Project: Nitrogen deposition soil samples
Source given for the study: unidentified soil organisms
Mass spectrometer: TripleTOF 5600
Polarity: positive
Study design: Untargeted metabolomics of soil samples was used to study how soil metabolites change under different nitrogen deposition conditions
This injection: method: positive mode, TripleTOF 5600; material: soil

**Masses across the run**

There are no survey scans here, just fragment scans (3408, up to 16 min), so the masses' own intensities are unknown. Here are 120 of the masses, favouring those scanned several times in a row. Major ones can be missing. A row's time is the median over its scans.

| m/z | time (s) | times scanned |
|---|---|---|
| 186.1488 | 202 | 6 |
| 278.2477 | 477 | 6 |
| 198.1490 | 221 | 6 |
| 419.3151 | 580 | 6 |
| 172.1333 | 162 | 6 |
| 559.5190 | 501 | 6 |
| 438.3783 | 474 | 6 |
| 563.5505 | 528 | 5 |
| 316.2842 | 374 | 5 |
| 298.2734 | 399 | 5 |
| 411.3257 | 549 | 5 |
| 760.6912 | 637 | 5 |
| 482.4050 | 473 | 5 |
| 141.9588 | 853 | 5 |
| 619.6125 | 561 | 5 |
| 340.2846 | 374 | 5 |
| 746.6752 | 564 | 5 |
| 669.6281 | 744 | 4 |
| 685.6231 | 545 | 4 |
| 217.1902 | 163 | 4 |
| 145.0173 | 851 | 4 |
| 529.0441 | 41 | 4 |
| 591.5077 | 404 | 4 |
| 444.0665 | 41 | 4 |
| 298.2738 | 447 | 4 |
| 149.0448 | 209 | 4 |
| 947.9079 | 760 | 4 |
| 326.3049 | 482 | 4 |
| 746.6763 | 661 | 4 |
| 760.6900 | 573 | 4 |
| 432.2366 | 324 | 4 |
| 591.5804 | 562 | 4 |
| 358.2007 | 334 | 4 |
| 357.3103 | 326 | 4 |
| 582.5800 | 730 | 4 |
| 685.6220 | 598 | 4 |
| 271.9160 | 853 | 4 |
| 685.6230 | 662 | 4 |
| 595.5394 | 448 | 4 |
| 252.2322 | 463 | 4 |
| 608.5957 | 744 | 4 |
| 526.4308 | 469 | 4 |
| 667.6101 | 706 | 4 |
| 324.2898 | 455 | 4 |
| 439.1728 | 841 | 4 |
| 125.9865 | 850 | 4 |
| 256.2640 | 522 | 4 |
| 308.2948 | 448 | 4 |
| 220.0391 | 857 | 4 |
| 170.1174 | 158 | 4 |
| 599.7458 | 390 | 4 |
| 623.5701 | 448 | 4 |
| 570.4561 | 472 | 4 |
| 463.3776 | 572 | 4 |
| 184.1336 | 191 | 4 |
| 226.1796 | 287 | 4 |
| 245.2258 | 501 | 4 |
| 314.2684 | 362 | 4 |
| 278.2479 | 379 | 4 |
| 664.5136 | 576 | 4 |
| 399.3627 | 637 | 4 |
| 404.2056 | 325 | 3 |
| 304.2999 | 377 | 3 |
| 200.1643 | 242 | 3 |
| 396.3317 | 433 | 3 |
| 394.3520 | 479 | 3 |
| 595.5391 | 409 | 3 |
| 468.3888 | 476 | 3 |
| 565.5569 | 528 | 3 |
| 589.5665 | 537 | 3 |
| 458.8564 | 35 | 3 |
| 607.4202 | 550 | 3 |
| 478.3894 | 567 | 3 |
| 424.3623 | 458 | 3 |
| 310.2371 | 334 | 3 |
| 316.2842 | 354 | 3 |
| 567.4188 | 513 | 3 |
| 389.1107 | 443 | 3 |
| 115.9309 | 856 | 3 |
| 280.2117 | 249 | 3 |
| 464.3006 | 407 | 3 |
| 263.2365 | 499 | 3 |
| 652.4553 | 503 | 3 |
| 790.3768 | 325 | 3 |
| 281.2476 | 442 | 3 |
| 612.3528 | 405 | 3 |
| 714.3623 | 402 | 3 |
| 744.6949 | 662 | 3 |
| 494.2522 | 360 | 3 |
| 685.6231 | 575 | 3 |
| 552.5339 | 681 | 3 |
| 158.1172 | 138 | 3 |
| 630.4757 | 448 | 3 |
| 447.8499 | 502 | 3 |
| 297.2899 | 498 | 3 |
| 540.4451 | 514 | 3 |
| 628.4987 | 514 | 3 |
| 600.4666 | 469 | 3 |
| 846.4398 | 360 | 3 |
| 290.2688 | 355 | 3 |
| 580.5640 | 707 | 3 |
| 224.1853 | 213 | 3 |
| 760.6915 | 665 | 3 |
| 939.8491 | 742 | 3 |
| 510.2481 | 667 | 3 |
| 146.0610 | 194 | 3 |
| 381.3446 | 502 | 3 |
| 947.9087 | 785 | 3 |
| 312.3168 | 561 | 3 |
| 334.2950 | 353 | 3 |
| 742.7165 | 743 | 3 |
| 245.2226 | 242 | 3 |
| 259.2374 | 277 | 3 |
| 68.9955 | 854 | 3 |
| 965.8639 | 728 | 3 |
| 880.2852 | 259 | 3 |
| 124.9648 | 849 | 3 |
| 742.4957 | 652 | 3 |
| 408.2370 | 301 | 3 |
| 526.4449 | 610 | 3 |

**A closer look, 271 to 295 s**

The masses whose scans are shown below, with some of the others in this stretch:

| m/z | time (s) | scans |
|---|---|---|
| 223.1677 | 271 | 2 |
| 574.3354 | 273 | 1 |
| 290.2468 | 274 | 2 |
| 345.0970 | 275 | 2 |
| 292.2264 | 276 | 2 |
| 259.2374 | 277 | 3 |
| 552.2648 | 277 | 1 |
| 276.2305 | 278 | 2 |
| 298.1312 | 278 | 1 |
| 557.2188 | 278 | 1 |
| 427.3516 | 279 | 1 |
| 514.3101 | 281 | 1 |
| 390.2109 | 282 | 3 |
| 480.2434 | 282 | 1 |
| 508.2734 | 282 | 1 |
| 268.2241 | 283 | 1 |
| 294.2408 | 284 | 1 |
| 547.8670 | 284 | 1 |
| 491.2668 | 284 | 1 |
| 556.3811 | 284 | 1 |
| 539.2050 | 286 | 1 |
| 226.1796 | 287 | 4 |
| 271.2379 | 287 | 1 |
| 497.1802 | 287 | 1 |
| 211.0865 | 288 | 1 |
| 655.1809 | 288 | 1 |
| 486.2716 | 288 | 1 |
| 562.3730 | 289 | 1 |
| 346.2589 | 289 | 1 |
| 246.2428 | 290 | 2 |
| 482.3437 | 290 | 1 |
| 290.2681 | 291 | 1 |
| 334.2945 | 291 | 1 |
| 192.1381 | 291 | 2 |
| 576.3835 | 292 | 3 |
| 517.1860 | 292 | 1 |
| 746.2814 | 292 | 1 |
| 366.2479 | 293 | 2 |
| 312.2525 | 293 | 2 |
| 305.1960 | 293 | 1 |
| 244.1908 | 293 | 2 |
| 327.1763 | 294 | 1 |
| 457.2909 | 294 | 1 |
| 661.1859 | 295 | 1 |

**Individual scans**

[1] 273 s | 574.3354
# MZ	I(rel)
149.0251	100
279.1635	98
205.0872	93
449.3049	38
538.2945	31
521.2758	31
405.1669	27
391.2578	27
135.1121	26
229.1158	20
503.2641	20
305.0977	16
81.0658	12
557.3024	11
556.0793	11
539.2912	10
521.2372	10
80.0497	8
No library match. No confident formula. Small ions: 135.1121 C5H15N2O2+, 80.0497 C5H6N+.

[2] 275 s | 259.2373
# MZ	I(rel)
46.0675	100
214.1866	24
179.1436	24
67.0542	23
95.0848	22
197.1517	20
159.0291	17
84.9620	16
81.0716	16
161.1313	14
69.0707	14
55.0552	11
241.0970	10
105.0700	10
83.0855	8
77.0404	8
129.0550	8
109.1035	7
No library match. No confident formula. Small ions: 83.0855 C6H11+, 69.0707 C5H9+, 55.0552 C4H7+.

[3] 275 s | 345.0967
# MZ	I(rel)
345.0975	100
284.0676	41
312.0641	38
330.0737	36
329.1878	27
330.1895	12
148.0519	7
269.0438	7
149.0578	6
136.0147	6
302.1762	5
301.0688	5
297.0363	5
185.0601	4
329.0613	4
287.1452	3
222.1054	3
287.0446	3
C18H17O7+; most likely C18H16O7 as [M+H]+. No structure assigned. (p = 0.91).
Assigned peaks:
  136.0147 = C7H4O3+•
  148.0519 = C9H8O2+•
  185.0601 = C12H9O2+
  269.0438 = C15H9O5+ loss of C3H8O2
  284.0676 = C16H12O5+•
  312.0641 = C17H12O6+•
  330.0737 = C17H14O7+•
  345.0975 = C18H17O7+ precursor
Structure candidates for C18H16O7 [M+H]+, most likely first:
  Cirsilineol, COc1cc(-c2cc(=O)c3c(O)c(OC)c(OC)cc3o2)ccc1O (0.50)
  Eupatorin, COc1ccc(-c2cc(=O)c3c(O)c(OC)c(OC)cc3o2)cc1O (0.31)
  not listed (0.19)

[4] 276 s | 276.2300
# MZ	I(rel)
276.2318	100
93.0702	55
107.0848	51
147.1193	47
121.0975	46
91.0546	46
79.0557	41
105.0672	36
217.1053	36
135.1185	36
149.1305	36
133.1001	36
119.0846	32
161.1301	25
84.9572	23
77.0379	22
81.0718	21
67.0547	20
The ion is C18H30NO+. This scan alone may not settle the call.

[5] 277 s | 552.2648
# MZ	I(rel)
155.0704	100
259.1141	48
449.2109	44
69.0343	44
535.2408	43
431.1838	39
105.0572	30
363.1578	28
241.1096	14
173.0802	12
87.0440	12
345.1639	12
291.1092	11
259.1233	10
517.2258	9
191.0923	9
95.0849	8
The ion is C24H42NO13+. (p = 0.97). Class: Carboxylic acids and derivatives. This scan alone may not settle the call.
Assigned peaks:
  69.0343 = C4H5O+
  87.0440 = C4H7O2+
  95.0849 = C7H11+
  155.0704 = C8H11O3+
  173.0802 = C8H13O4+
  191.0923 = C8H15O5+
  241.1096 = C15H15NO2+•
  291.1092 = C12H19O8+
  517.2258 = C24H37O12+ loss of H2O + NH3
  535.2408 = C24H39O13+ loss of NH3

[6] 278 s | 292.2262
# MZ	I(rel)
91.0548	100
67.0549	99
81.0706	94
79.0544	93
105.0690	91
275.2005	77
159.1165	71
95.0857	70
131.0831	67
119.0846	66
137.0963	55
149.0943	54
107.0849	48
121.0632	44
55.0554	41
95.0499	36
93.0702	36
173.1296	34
C18H30NO2+; most likely C18H29NO2 as [M+H]+. No structure assigned. (p = 0.72).
Assigned peaks:
  55.0554 = C4H7+
  67.0549 = C5H7+
  79.0544 = C6H7+
  81.0706 = C6H9+
  91.0548 = C7H7+
  93.0702 = C7H9+
  95.0499 = C6H7O+
  95.0857 = C7H11+
  105.0690 = C8H9+
  107.0849 = C8H11+
  119.0846 = C9H11+
  137.0963 = C9H13O+
  159.1165 = C12H15+
  275.2005 = C18H27O2+ loss of NH3

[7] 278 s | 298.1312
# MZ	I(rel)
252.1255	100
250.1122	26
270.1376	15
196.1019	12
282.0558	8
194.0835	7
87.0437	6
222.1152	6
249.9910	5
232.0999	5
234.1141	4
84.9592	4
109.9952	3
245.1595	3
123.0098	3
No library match. Ranked ion formulas (unconfirmed): C14H21ClN3O2+ 0.56; C11H24NO6S+ 0.20. If right, neutral C14H20ClN3O2, [M+H]+. Under C14H21ClN3O2+: fragments: 270.1376 C13H21ClN3O+, 252.1255 C13H19ClN3+, 250.1122 C13H17ClN3+, 87.0437 C4H7O2+. Mass differences fit CO to 270.1376, CH2O2 to 252.1255.

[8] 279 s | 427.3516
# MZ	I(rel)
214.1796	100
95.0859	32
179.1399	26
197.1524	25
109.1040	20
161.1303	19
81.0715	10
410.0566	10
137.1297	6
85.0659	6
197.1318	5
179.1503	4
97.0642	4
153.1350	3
Best ion formula, uncertain: C24H47N2O4+. (p = 0.65).
Assigned peaks:
  85.0659 = C5H9O+
  95.0859 = C7H11+
  179.1399 = C7H19N2O3+
  197.1318 = C15H17+
  214.1796 = C12H24NO2+

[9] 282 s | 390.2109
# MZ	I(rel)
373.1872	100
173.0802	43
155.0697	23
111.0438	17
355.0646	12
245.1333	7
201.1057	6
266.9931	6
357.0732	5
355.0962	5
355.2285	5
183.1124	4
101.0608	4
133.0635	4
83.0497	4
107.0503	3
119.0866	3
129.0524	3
C18H32NO8+; most likely C18H28O8 as [M+NH4]+. No structure assigned. (p = 0.94).
Assigned peaks:
  111.0438 = C6H7O2+
  155.0697 = C8H11O3+
  173.0802 = C8H13O4+
  373.1872 = C18H29O8+ loss of NH3
Structure candidates for C18H28O8 [M+NH4]+, most likely first:
  O=C1CCCCC(=O)OCCOC(=O)CCCCC(=O)OCCCCO1 (in silico) (0.11)
  not listed (0.89)

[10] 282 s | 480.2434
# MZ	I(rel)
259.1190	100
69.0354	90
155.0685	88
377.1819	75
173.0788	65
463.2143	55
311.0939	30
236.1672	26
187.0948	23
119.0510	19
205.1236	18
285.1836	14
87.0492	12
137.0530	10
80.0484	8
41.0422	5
The ion is C21H38NO11+. This scan alone may not settle the call. Some main peaks are unassigned, so the spectrum may be mixed.

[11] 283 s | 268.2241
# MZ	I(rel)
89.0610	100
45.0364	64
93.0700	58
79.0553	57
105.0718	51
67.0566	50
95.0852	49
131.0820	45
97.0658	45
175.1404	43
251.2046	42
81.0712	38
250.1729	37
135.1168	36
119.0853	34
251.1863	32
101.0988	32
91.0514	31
Best ion formula, uncertain: C14H31NNaO2+. This ion alone may not settle the call.

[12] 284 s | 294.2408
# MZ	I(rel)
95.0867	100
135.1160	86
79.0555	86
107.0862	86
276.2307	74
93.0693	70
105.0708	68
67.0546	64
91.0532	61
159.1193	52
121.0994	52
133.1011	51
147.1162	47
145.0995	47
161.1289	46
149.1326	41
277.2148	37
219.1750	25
Best ion formula, uncertain: C18H32NO2+. (p = 0.78).
Assigned peaks:
  67.0546 = C5H7+
  93.0693 = C7H9+
  95.0867 = C7H11+
  105.0708 = C8H9+
  107.0862 = C8H11+
  133.1011 = C10H13+
  135.1160 = C10H15+
  147.1162 = C11H15+
  149.1326 = C11H17+
  219.1750 = C15H23O+ loss of C3H9NO
  276.2307 = C18H30NO+ loss of H2O
  277.2148 = C18H29O2+ loss of NH3

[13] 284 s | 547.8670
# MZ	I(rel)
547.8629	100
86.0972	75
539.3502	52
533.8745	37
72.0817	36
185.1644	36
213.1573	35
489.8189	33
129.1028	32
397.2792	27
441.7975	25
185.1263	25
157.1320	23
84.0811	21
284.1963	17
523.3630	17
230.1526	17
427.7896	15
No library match. No confident formula. Small ions: 129.1028 C6H13N2O+, 86.0972 C5H12N+, 84.0811 C5H10N+, 72.0817 C4H10N+. Often a marker: 86.0972 (leucine or isoleucine immonium), 84.0811 (lysine or pipecolate immonium); isomers are possible.

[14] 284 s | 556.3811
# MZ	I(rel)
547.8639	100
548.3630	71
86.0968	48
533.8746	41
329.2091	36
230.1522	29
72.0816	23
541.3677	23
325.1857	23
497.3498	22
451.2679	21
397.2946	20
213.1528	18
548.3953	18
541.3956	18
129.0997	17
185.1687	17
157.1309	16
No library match. No confident formula. Small ions: 86.0968 C5H12N+, 72.0816 C4H10N+. Often a marker: 86.0968 (leucine or isoleucine immonium); isomers are possible.

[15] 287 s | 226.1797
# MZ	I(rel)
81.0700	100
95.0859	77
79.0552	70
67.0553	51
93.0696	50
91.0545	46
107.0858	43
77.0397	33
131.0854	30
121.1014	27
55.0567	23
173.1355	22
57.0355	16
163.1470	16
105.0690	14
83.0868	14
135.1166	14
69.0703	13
The ion is C13H24NO2+. (p = 1.00).
Assigned peaks:
  67.0553 = C5H7+
  69.0703 = C5H9+
  77.0397 = C6H5+
  79.0552 = C6H7+
  81.0700 = C6H9+
  91.0545 = C7H7+
  93.0696 = C7H9+
  95.0859 = C7H11+
  105.0690 = C8H9+
  107.0858 = C8H11+
  121.1014 = C9H13+
  131.0854 = C10H11+
  135.1166 = C10H15+ loss of C3H9NO2

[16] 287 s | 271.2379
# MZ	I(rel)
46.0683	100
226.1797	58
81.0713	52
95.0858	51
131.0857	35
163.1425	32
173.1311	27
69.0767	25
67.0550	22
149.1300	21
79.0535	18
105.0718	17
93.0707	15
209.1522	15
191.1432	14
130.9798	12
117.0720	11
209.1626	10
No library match. No confident formula. Mass differences fit C2H7N to 226.1797. Small ions: 95.0858 C7H11+, 67.0550 C5H7+.

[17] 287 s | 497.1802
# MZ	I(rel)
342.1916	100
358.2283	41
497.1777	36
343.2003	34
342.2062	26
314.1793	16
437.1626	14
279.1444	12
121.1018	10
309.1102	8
Best ion formula, uncertain: C25H30NaO9+. This ion alone may not settle the call.

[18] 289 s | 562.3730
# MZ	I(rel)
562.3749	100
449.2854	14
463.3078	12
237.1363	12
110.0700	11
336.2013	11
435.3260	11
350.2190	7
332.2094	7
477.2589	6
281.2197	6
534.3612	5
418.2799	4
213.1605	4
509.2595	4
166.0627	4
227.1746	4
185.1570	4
C28H48N7O5+; most likely C28H47N7O5 as [M+H]+. No structure assigned. (p = 0.71). Class: Carboxylic acids and derivatives. This scan alone may not settle the call.
Assigned peaks:
  166.0627 = C9H10O3+•
  213.1605 = C11H21N2O2+
  281.2197 = C11H29N4O4+
  332.2094 = C17H26N5O2+
  350.2190 = C17H28N5O3+
  435.3260 = C26H39N6+
  449.2854 = C22H37N6O4+
  562.3749 = C28H48N7O5+ precursor

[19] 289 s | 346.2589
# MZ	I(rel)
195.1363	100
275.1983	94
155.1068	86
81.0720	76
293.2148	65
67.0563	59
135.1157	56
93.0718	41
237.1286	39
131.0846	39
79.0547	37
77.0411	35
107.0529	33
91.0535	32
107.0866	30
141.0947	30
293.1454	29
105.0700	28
The ion is C18H36NO5+. Some main peaks are unassigned, so the spectrum may be mixed.

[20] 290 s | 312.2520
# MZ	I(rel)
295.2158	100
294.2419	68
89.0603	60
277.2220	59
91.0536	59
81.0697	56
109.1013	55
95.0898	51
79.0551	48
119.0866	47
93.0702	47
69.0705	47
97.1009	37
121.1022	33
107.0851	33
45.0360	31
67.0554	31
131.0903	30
C16H35NNaO3+; most likely C16H35NO3 as [M+Na]+. No structure assigned. This ion alone may not settle the call. (p = 0.72).
Assigned peaks:
  67.0554 = C5H7+
  69.0705 = C5H9+
  79.0551 = C6H7+
  81.0697 = C6H9+
  91.0536 = C7H7+
  93.0702 = C7H9+
  97.1009 = C7H13+
  107.0851 = C8H11+
  109.1013 = C8H13+
  119.0866 = C9H11+
  121.1022 = C9H13+
  294.2419 = C16H33NNaO2+ loss of H2O

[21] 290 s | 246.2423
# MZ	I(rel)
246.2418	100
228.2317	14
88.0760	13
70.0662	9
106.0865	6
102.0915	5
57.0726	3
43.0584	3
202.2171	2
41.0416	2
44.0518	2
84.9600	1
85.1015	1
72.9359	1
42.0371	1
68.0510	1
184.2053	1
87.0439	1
The ion is C14H32NO2+. (p = 1.00).
Assigned peaks:
  85.1015 = C6H13+
  87.0439 = C4H7O2+
  184.2053 = C12H26N+ loss of C2H6O2
  202.2171 = C12H28NO+ loss of C2H4O
  228.2317 = C14H30NO+ loss of H2O
  246.2418 = C14H32NO2+ precursor

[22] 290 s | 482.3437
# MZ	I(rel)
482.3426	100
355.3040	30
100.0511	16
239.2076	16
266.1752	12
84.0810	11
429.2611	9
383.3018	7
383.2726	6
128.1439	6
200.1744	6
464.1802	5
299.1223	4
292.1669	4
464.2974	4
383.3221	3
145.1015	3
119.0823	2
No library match. No confident formula. Small ions: 145.1015 C11H13+, 128.1439 C8H18N+, 84.0810 C5H10N+. Often a marker: 84.0810 (lysine or pipecolate immonium); isomers are possible.

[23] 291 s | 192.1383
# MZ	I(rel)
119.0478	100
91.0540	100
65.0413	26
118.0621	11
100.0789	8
The ion is C12H18NO+. This scan alone may not settle the call.

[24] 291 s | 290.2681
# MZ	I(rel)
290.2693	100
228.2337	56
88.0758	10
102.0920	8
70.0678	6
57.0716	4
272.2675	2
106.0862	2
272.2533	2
C16H36NO3+; most likely C16H35NO3 as [M+H]+. No structure assigned. (p = 0.78).
Assigned peaks:
  88.0758 = C4H10NO+
  102.0920 = C5H12NO+
  106.0862 = C4H12NO2+
  228.2337 = C14H30NO+ loss of C2H6O2
  290.2693 = C16H36NO3+ precursor
Structure candidates for C16H35NO3 [M+H]+, most likely first:
  N,N-bis(2-hydroxyethyl)dodecan-1-amine oxide, CCCCCCCCCCCC[N+]([O-])(CCO)CCO (0.23)
  2-[decyl-[2-(2-hydroxyethoxy)ethyl]amino]ethanol, CCCCCCCCCCN(CCO)CCOCCO (0.21)
  1-[bis(2-hydroxyethyl)amino]dodecan-2-ol, CCCCCCCCCCC(O)CN(CCO)CCO (0.05)
  not listed (0.51)

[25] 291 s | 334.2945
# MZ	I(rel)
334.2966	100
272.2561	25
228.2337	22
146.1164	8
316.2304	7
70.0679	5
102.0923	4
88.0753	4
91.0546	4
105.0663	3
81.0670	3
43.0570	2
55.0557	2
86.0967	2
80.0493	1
The ion is C18H40NO4+. This scan alone may not settle the call.

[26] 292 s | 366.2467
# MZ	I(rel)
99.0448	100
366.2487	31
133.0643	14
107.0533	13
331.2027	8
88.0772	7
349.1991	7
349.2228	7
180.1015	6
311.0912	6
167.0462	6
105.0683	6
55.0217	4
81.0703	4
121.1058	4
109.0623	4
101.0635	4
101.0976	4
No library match. Ranked ion formulas (unconfirmed): C17H36NO7+ 0.40; C21H36NO2S+ 0.26. Small ions: 99.0448 C5H7O2+.

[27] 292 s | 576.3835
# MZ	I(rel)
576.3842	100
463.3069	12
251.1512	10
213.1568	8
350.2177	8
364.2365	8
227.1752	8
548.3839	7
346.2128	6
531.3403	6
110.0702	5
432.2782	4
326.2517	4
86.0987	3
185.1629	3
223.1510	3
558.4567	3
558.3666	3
Best ion formula, uncertain: C29H50N7O5+. This scan alone may not settle the call. (p = 0.82).
Assigned peaks:
  223.1510 = C6H19N6O3+
  227.1752 = C12H23N2O2+
  251.1512 = C12H19N4O2+
  326.2517 = C11H32N7O4+
  346.2128 = C19H28N3O3+
  350.2177 = C17H28N5O3+
  432.2782 = C26H34N5O+
  463.3069 = C28H39N4O2+
  531.3403 = C28H45N5O5+•
  576.3842 = C29H50N7O5+ precursor

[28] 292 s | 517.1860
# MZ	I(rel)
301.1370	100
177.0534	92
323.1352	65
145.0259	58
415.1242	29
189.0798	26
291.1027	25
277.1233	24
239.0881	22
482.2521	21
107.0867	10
Best ion formula, uncertain: C30H29O8+. This scan alone may not settle the call.

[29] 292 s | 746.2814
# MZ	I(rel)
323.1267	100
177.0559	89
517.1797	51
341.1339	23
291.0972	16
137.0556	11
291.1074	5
The ion is C40H44NO13+. (p = 0.98).
Assigned peaks:
  177.0559 = C10H9O3+
  291.0972 = C11H17NO8+•
  291.1074 = C12H19O8+
  323.1267 = C20H19O4+
  341.1339 = C27H17+
  517.1797 = C22H31NO13+•

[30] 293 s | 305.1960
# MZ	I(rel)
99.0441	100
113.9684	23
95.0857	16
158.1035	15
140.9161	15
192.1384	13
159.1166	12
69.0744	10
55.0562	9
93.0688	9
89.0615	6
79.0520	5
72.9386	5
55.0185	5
Best ion formula, uncertain: C15H29O6+. This scan alone may not settle the call. (p = 0.87).
Assigned peaks:
  55.0185 = C3H3O+
  95.0857 = C7H11+
  99.0441 = C5H7O2+
  159.1166 = C12H15+

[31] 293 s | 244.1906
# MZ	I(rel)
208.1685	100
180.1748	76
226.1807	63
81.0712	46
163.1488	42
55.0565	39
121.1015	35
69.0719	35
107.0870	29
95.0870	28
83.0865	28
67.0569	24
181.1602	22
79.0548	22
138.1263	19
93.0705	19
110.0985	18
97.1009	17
C13H26NO3+; most likely C13H25NO3 as [M+H]+. No structure assigned. (p = 0.95). Class: Fatty Acyls.
Assigned peaks:
  79.0548 = C6H7+
  83.0865 = C6H11+
  93.0705 = C7H9+
  97.1009 = C7H13+
  121.1015 = C9H13+
  163.1488 = C12H19+
  180.1748 = C12H22N+ loss of CH2O2 + H2O
  208.1685 = C13H22NO+ loss of 2 H2O
  226.1807 = C13H24NO2+ loss of H2O
Structure candidates for C13H25NO3 [M+H]+, most likely first:
  13-amino-13-oxotridecanoic acid, NC(=O)CCCCCCCCCCCC(=O)O (in silico) (0.21)
  not listed (0.79)

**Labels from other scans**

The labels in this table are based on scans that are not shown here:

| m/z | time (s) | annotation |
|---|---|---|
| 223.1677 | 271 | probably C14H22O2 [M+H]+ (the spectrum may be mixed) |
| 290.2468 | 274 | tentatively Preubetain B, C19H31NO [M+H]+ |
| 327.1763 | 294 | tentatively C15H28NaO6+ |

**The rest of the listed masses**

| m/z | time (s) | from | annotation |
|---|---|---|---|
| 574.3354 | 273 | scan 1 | unknown |
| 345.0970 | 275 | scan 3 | probably C18H16O7 [M+H]+ |
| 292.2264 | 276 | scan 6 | probably C18H29NO2 [M+H]+ |
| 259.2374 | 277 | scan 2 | unknown |
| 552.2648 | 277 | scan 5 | probably C24H42NO13+ |
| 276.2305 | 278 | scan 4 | probably C18H30NO+ |
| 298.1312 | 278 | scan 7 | unknown |
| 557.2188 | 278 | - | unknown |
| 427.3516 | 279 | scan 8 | tentatively C24H47N2O4+ |
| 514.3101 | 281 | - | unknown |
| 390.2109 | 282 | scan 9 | probably C18H28O8 [M+NH4]+ |
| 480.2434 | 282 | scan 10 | probably C21H38NO11+ (the spectrum may be mixed) |
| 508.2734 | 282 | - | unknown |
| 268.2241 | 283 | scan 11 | tentatively C14H31NNaO2+ |
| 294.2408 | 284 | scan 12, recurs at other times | tentatively C18H32NO2+ (perhaps background, or a peak's tail) |
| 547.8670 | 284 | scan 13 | unknown |
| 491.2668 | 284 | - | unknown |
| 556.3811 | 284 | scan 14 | unknown |
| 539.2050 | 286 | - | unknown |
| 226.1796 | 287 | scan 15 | C13H24NO2+ |
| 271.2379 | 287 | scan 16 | unknown |
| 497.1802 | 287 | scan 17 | tentatively C25H30NaO9+ |
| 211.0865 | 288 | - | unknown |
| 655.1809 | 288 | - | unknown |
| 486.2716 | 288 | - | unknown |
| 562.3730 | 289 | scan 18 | probably C28H47N7O5 [M+H]+ |
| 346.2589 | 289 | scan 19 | probably C18H36NO5+ (the spectrum may be mixed) |
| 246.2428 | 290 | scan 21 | C14H32NO2+ |
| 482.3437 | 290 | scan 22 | unknown |
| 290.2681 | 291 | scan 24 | probably C16H35NO3 [M+H]+ |
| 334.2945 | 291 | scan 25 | probably C18H40NO4+ |
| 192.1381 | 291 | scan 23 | probably C12H18NO+ |
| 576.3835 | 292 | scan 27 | tentatively C29H50N7O5+ |
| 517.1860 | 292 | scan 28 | tentatively C30H29O8+ |
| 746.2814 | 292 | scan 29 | C40H44NO13+ |
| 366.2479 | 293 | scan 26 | unknown |
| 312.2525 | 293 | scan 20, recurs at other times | probably C16H35NO3 [M+Na]+ (perhaps background, or a peak's tail) |
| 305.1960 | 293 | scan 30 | tentatively C15H29O6+ |
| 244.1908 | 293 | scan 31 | probably C13H25NO3 [M+H]+ |
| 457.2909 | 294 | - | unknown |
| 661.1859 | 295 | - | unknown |